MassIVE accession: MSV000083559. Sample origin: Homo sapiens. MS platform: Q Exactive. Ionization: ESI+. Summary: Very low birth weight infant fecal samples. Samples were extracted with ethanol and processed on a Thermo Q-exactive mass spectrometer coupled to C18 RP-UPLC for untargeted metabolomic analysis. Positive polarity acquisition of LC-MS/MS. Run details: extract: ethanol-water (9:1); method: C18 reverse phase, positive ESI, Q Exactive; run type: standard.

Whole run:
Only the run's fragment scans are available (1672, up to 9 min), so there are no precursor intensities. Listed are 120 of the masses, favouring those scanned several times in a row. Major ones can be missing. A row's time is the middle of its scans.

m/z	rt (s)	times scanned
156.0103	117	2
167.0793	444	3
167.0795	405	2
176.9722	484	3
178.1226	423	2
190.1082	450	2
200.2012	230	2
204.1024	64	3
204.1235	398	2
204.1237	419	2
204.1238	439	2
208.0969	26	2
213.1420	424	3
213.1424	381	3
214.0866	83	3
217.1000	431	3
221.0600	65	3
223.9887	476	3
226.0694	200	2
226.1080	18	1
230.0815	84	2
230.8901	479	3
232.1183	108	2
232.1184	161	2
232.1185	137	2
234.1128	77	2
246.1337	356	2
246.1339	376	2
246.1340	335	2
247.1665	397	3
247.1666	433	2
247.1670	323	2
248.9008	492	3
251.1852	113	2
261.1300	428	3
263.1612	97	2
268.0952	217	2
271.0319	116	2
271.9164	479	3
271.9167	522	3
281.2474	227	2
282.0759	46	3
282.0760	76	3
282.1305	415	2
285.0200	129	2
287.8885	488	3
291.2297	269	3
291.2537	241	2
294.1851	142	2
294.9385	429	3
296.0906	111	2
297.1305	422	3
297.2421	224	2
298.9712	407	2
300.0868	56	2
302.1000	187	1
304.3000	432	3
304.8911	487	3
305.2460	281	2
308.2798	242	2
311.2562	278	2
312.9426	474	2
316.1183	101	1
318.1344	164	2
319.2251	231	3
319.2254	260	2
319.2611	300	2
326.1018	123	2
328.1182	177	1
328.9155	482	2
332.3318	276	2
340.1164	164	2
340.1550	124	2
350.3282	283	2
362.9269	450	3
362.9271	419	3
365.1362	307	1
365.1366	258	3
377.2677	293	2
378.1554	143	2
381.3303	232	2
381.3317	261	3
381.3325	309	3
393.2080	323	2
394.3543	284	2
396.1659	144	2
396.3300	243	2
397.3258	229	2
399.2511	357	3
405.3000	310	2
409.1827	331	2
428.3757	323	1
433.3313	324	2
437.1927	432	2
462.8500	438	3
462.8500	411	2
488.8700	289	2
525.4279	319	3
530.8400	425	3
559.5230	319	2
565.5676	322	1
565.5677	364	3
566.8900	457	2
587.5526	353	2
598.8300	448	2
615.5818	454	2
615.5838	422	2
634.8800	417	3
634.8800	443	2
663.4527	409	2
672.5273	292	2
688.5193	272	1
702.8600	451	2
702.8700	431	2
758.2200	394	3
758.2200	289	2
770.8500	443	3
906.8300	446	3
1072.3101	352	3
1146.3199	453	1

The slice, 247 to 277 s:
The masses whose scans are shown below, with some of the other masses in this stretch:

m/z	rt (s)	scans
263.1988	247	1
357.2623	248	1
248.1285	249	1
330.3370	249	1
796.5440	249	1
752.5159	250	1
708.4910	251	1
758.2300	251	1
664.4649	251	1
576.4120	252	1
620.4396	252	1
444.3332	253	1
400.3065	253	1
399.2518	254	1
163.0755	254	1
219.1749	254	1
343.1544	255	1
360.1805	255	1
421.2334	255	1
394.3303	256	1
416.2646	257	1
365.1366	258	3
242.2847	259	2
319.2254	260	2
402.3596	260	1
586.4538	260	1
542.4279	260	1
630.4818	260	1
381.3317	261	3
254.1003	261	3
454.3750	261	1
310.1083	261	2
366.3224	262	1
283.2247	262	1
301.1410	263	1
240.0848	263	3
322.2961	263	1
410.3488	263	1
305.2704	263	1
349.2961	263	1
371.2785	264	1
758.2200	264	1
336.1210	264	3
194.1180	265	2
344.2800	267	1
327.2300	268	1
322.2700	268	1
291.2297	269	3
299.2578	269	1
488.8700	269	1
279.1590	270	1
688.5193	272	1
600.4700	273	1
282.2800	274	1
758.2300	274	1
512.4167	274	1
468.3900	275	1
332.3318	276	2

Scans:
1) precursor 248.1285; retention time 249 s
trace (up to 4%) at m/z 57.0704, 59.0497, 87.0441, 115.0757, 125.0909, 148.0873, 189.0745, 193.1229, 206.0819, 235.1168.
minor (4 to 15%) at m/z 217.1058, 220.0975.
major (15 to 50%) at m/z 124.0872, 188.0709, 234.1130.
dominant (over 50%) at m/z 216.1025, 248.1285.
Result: Likely formula C14H17NO3 ([M+H]+, ion C14H18NO3+).

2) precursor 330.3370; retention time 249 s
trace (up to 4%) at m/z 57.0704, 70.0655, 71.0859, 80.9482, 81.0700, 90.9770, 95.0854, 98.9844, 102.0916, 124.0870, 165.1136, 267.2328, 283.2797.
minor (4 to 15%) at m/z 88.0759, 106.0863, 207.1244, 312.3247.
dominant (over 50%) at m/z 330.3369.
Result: Fragments: 312.3247 C20H42NO+, 95.0854 C7H11+, 57.0704 C4H9+. The ion is C20H44NO2+.

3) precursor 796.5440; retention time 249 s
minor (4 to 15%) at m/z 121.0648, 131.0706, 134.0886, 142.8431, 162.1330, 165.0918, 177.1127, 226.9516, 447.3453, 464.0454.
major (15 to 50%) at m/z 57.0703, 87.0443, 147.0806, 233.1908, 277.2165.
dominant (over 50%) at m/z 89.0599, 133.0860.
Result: Likely formula C40H74O14 ([M+NH4]+, ion C40H78NO14+). Class: Benzene and substituted derivatives.
Chance of each structure for C40H74O14 [M+NH4]+: Triton X-100.13, CC(C)(C)CC(C)(C)c1ccc(OCCOCCOCCOCCOCCOCCOCCOCCOCCOCCOCCOCCOCCO)cc1: 0.48; CCCCCCCCc1ccc(OCCOCCOCCOCCOCCOCCOCCOCCOCCOCCOCCOCCOCCO)cc1: 0.15; something else: 0.37

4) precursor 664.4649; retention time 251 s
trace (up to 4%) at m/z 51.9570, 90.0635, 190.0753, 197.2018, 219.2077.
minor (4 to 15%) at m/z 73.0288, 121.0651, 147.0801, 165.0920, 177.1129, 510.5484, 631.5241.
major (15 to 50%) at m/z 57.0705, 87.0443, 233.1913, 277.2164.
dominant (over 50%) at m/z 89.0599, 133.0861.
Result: Tentatively Oxtoxynol-10, CC(C)(C)CC(C)(C)c1ccc(OCCOCCOCCOCCOCCOCCOCCOCCOCCOCCO)cc1 (C34H62O11, [M+NH4]+). Class: Benzene and substituted derivatives.
Chance of each structure for C34H62O11 [M+NH4]+: Oxtoxynol-10, CC(C)(C)CC(C)(C)c1ccc(OCCOCCOCCOCCOCCOCCOCCOCCOCCOCCO)cc1: 0.53; CCCCCCCCc1ccc(OCCOCCOCCOCCOCCOCCOCCOCCOCCOCCO)cc1: 0.08; something else: 0.39

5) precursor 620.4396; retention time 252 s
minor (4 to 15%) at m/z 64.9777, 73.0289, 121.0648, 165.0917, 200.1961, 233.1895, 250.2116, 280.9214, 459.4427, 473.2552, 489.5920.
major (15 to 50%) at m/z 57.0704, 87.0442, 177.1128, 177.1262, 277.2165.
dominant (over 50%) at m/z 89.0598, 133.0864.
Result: Fragment formulas: 133.0864 C6H13O3+, 89.0598 C4H9O2+. [M+NH4]+ of C32H58O10; a weak lead is CCCCCCCCc1ccc(OCCOCCOCCOCCOCCOCCOCCOCCOCCO)cc1 or something close to it.

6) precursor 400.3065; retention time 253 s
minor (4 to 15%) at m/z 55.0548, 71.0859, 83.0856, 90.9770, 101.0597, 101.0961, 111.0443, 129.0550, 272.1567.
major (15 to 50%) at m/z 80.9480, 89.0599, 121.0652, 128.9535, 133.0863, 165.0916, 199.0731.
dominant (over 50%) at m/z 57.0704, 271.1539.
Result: Assigned product ions: 271.1539 C14H23O5+, 57.0704 C4H9+. Likely formula C22H38O5 ([M+NH4]+, ion C22H42NO5+). Class: Benzene and substituted derivatives.
Chance of each structure for C22H38O5 [M+NH4]+: Triton X-45(n=4), CC(C)(C)CC(C)(C)c1ccc(OCCOCCOCCOCCO)cc1: 0.47; something else: 0.53

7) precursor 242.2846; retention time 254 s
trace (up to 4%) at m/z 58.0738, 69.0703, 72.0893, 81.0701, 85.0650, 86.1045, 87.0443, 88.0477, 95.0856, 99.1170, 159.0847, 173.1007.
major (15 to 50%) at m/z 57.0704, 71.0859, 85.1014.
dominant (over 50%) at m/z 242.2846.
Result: The ion is C16H36N+. Class: Organonitrogen compounds.

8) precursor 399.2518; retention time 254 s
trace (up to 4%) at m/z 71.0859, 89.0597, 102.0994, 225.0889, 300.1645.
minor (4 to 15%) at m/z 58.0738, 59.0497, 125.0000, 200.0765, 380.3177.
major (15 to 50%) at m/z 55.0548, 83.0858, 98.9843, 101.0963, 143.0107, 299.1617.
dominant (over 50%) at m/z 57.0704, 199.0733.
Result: Assigned product ions: 199.0733 C6H16O5P+, 101.0963 C6H13O+, 57.0704 C4H9+. Best structure, with high confidence: Tri(butoxyethyl)phosphate, CCCCOCCOP(=O)(OCCOCCCC)OCCOCCCC (C18H39O7P, [M+H]+). Class: Organic phosphoric acids and derivatives.
Chance of each structure for C18H39O7P [M+H]+: Tri(butoxyethyl)phosphate, CCCCOCCOP(=O)(OCCOCCCC)OCCOCCCC: 0.97; something else: 0.03

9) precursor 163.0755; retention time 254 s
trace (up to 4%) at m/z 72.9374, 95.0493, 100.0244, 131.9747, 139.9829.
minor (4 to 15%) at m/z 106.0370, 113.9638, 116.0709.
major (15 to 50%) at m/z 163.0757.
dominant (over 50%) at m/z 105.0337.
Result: The ion is C10H11O2+. Possibly formed in the source.

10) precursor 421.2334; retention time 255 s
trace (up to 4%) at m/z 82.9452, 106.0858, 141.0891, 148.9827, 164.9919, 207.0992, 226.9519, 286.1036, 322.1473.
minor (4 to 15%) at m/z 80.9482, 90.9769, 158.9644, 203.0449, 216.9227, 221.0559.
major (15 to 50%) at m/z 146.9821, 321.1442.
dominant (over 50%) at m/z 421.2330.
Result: Comes out with scan 8, and together they fit one molecule, C18H39O7P, as [M+H]+ there and [M+Na]+ here. So this ion is probably C18H39NaO7P+.
Chance of each structure for C18H39O7P [M+Na]+: Tri(butoxyethyl)phosphate, CCCCOCCOP(=O)(OCCOCCCC)OCCOCCCC: 0.17; something else: 0.83

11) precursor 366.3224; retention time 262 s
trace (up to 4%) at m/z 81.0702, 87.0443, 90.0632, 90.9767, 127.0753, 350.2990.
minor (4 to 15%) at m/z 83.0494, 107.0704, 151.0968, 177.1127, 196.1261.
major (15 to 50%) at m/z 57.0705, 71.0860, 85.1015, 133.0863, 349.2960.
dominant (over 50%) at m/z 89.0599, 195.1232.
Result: Likely formula C19H40O5 ([M+NH4]+, ion C19H44NO5+). Class: Organooxygen compounds.
Chance of each structure for C19H40O5 [M+NH4]+: 2-[2-[2-(2-undecoxyethoxy)ethoxy]ethoxy]ethanol, CCCCCCCCCCCOCCOCCOCCOCCO: 0.50; 2-[2-[2-[2-(9-methyldecoxy)ethoxy]ethoxy]ethoxy]ethanol, CC(C)CCCCCCCCOCCOCCOCCOCCO: 0.04; something else: 0.46

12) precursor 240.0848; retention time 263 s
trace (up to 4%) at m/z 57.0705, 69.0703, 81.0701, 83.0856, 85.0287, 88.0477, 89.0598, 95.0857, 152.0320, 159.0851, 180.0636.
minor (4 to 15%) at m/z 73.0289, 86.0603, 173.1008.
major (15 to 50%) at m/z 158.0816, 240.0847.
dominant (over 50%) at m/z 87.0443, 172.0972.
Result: Likely formula C9H15NO5 ([M+Na]+, ion C9H15NNaO5+). Another ion of the same compound would help confirm this.

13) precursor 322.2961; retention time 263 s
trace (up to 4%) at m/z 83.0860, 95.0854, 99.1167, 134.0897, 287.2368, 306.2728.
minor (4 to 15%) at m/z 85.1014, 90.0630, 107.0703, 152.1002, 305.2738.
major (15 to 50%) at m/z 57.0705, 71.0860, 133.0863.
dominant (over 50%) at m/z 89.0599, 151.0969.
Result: [M+NH4]+ of C17H36O4; probably 2-[2-(2-undecoxyethoxy)ethoxy]ethanol, CCCCCCCCCCCOCCOCCOCCO or a near isomer. Class: Organooxygen compounds.

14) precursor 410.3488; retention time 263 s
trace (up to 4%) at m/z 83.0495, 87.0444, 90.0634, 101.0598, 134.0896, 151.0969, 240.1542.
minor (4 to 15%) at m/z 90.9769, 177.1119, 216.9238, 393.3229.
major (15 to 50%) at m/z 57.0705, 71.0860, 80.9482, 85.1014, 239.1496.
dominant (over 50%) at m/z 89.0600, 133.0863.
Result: [M+NH4]+ of C21H44O6; a weak lead is 2-[2-[2-[2-(2-undecoxyethoxy)ethoxy]ethoxy]ethoxy]ethanol, CCCCCCCCCCCOCCOCCOCCOCCOCCO or something close to it. Class: Organooxygen compounds.

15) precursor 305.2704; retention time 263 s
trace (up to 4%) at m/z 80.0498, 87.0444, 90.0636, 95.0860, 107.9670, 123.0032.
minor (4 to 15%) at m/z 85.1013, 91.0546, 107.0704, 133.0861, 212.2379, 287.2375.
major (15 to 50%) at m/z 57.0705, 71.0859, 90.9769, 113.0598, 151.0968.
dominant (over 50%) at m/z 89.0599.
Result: Appears at about the same time as scan 13, and the two masses fit one molecule, C17H36O4, as [M+NH4]+ there and [M+H]+ here. [M+H]+ of C17H36O4; a weak lead is 2-[2-(2-undecoxyethoxy)ethoxy]ethanol, CCCCCCCCCCCOCCOCCOCCO or something close to it. Class: Organooxygen compounds.

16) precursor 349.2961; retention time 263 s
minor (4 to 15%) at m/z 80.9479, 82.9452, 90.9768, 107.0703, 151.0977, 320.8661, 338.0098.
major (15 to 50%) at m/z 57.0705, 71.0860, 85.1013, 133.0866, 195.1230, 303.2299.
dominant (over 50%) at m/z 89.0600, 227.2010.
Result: Comes out with scan 11, and the two masses fit one molecule, C19H40O5, as [M+NH4]+ there and [M+H]+ here. [M+H]+ of C19H40O5; a weak lead is 2-[2-[2-(2-undecoxyethoxy)ethoxy]ethoxy]ethanol, CCCCCCCCCCCOCCOCCOCCOCCO or something close to it. Class: Organooxygen compounds.

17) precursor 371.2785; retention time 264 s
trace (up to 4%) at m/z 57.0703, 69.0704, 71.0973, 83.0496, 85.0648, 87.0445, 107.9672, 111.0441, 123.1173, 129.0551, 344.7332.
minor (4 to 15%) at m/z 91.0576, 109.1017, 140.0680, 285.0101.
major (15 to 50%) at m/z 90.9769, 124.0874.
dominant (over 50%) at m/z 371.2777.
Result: Comes out with scan 16, and the two masses fit one molecule, C19H40O5, as [M+H]+ there and [M+Na]+ here. So this ion is probably C19H40NaO5+.

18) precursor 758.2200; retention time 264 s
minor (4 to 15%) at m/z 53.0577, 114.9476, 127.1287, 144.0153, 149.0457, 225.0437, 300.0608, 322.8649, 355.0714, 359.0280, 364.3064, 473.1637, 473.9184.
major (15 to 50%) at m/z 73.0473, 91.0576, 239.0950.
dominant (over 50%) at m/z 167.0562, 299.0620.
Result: Reads as siloxane background ion.

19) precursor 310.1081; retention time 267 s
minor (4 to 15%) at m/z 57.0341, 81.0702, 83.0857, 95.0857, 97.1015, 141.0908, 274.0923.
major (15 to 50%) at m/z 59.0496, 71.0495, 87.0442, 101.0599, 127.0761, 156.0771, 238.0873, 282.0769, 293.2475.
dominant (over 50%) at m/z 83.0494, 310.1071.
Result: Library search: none. Candidate ion formulas, none certain: C18H16NO4+, score 0.73. If right, neutral C18H15NO4, [M+H]+. Assuming C18H16NO4+: fragments: 282.0769 C16H12NO4+, 83.0494 C5H7O+, 59.0496 C3H7O+. Mass differences fit C2H4 to 282.0769.

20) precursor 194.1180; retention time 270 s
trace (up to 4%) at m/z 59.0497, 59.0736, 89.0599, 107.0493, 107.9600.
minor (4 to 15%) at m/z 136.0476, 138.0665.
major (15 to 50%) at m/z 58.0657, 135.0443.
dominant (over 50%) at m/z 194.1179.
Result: [M]+ of C11H16NO2; a weak lead is (4-carboxyphenyl)methyl-trimethylazanium, C[N+](C)(C)Cc1ccc(C(=O)O)cc1 or something close to it.
Chance of each structure for C11H16NO2 [M]+: (4-carboxyphenyl)methyl-trimethylazanium, C[N+](C)(C)Cc1ccc(C(=O)O)cc1: 0.39; (3-carboxyphenyl)methyl-trimethylazanium, C[N+](C)(C)Cc1cccc(C(=O)O)c1: 0.06; something else: 0.55

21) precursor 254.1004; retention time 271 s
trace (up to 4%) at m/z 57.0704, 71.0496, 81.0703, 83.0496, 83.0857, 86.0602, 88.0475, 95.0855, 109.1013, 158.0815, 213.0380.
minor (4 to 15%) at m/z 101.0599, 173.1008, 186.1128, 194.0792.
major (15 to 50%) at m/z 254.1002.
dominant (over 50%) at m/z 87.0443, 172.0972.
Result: Tentatively 2-[acetyl(2-acetyloxyethyl)amino]ethyl acetate, CC(=O)OCCN(CCOC(C)=O)C(C)=O (C10H17NO5, [M+Na]+). Class: Carboxylic acids and derivatives.
Chance of each structure for C10H17NO5 [M+Na]+: 2-[acetyl(2-acetyloxyethyl)amino]ethyl acetate, CC(=O)OCCN(CCOC(C)=O)C(C)=O: 0.65; something else: 0.35

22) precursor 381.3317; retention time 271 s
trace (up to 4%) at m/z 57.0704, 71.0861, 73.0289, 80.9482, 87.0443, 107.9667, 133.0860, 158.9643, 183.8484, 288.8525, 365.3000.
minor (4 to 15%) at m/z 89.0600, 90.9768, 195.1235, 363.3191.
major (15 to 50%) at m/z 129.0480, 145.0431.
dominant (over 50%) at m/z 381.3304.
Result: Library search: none. Formula: undetermined. Small ions: 89.0600 C4H9O2+, 87.0443 C4H7O2+, 73.0289 C3H5O2+, 71.0861 C5H11+, 57.0704 C4H9+. Possible markers: 89.0600 (polyethylene glycol unit).

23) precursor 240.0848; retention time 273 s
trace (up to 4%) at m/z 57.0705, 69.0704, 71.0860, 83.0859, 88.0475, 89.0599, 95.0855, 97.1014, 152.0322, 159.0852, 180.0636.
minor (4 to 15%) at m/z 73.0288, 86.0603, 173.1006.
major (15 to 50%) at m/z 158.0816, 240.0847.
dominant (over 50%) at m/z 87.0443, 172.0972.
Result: Likely formula C9H15NO5 ([M+Na]+, ion C9H15NNaO5+). Another ion of the same compound would help confirm this.

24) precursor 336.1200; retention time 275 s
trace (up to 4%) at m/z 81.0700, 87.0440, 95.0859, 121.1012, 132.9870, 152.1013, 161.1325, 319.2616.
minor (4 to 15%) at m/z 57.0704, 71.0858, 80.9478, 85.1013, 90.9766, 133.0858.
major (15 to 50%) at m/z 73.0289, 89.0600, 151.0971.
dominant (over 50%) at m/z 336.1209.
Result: Ion formula probably C18H19NNaO4+.

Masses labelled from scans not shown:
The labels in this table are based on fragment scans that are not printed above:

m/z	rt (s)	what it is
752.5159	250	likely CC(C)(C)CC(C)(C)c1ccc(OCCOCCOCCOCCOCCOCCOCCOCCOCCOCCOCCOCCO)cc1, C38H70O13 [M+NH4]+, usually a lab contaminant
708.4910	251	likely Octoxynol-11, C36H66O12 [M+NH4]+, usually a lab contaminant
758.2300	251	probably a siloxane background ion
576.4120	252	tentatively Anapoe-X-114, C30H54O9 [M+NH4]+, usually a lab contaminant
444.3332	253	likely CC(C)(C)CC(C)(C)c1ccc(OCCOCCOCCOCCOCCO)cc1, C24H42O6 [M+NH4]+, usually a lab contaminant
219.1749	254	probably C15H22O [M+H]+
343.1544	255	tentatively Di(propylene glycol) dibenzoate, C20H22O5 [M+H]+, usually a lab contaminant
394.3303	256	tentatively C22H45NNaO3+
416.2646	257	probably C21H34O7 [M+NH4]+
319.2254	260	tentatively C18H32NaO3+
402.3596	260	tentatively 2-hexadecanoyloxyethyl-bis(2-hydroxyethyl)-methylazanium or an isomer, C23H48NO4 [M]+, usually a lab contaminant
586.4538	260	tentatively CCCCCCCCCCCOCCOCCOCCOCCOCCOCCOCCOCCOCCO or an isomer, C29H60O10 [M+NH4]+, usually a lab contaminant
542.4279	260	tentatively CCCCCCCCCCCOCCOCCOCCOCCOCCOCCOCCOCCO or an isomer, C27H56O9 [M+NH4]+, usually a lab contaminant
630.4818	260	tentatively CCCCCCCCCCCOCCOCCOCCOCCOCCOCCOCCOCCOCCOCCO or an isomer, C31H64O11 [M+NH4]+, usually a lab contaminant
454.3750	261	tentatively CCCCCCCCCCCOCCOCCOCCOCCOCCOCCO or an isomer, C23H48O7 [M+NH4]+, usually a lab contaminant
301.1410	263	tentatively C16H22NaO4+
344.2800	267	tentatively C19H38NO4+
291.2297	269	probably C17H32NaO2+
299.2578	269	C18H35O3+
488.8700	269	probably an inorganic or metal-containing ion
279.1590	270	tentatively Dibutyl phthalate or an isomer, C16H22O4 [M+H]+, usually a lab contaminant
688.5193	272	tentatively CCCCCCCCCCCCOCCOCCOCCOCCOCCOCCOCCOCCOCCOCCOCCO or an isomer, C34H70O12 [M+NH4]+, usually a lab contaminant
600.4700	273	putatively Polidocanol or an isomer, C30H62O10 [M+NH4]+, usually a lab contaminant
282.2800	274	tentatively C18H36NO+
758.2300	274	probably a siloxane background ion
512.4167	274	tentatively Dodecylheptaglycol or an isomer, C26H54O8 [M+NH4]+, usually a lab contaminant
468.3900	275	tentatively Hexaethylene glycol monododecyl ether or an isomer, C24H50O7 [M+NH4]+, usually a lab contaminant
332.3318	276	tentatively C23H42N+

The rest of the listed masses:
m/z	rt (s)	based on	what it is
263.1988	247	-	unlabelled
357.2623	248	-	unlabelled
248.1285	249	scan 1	probably C14H17NO3 [M+H]+
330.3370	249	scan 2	C20H44NO2+
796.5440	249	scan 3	probably C40H74O14 [M+NH4]+, in a PEG-type series, so probably a contaminant
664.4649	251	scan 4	tentatively Oxtoxynol-10, C34H62O11 [M+NH4]+, usually a lab contaminant
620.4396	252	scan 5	tentatively CCCCCCCCc1ccc(OCCOCCOCCOCCOCCOCCOCCOCCOCCO)cc1 or an isomer, C32H58O10 [M+NH4]+, usually a lab contaminant
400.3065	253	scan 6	probably C22H38O5 [M+NH4]+
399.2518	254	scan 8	Tri(butoxyethyl)phosphate, C18H39O7P [M+H]+, usually a lab contaminant
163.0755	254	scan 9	C10H11O2+
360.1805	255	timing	probably [M+NH4]+ of the molecule that gives 343.1544 (tentatively Di(propylene glycol) dibenzoate), usually a lab contaminant
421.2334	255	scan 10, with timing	probably [M+Na]+ of the molecule that gives 399.2518 (Tri(butoxyethyl)phosphate), usually a lab contaminant
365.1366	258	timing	probably [M+Na]+ of the molecule that gives 343.1544 (tentatively Di(propylene glycol) dibenzoate), usually a lab contaminant
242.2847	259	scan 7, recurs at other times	C16H36N+ (perhaps background, or a peak's tail)
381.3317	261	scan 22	unlabelled
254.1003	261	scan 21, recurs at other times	tentatively 2-[acetyl(2-acetyloxyethyl)amino]ethyl acetate, C10H17NO5 [M+Na]+, usually a lab contaminant (perhaps background, or a peak's tail)
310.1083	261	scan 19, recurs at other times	unlabelled (perhaps background, or a peak's tail)
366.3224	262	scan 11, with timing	probably [M+NH4]+ of the molecule that gives 349.2961 (C19H40O5), usually a lab contaminant
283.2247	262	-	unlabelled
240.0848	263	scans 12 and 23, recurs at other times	probably C9H15NO5 [M+Na]+ (perhaps background, or a peak's tail)
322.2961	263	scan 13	likely 2-[2-(2-undecoxyethoxy)ethoxy]ethanol or an isomer, C17H36O4 [M+NH4]+, usually a lab contaminant
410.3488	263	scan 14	tentatively 2-[2-[2-[2-(2-undecoxyethoxy)ethoxy]ethoxy]ethoxy]ethanol or an isomer, C21H44O6 [M+NH4]+, usually a lab contaminant
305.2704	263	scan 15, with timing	probably [M+H]+ of the molecule that gives 322.2961 (likely 2-[2-(2-undecoxyethoxy)ethoxy]ethanol or an isomer), usually a lab contaminant
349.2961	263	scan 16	tentatively 2-[2-[2-(2-undecoxyethoxy)ethoxy]ethoxy]ethanol or an isomer, C19H40O5 [M+H]+, usually a lab contaminant
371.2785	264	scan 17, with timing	probably [M+Na]+ of the molecule that gives 349.2961 (C19H40O5), usually a lab contaminant
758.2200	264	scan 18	probably a siloxane background ion
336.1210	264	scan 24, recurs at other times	tentatively C18H19NNaO4+ (perhaps background, or a peak's tail)
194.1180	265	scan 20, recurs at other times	tentatively (4-carboxyphenyl)methyl-trimethylazanium or an isomer, C11H16NO2 [M]+, usually a lab contaminant (perhaps background, or a peak's tail)
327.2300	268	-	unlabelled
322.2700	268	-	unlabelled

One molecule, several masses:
- At 254 s, 2 masses probably come from one molecule, Tri(butoxyethyl)phosphate (C18H39O7P), usually a lab contaminant: 399.2518 [M+H]+ and 421.2334 [M+Na]+.
- At 255 s, 3 masses probably come from one molecule, tentatively Di(propylene glycol) dibenzoate (C20H22O5), usually a lab contaminant: 343.1544 [M+H]+, 365.1366 [M+Na]+ and 360.1805 [M+NH4]+.
- At 263 s, 2 masses probably come from one molecule, likely 2-[2-(2-undecoxyethoxy)ethoxy]ethanol or an isomer (C17H36O4), usually a lab contaminant: 322.2961 [M+NH4]+ and 305.2704 [M+H]+.
- At 263 s, 3 masses probably come from one molecule, tentatively 2-[2-[2-(2-undecoxyethoxy)ethoxy]ethoxy]ethanol or an isomer (C19H40O5), usually a lab contaminant: 349.2961 [M+H]+, 371.2785 [M+Na]+ and 366.3224 [M+NH4]+.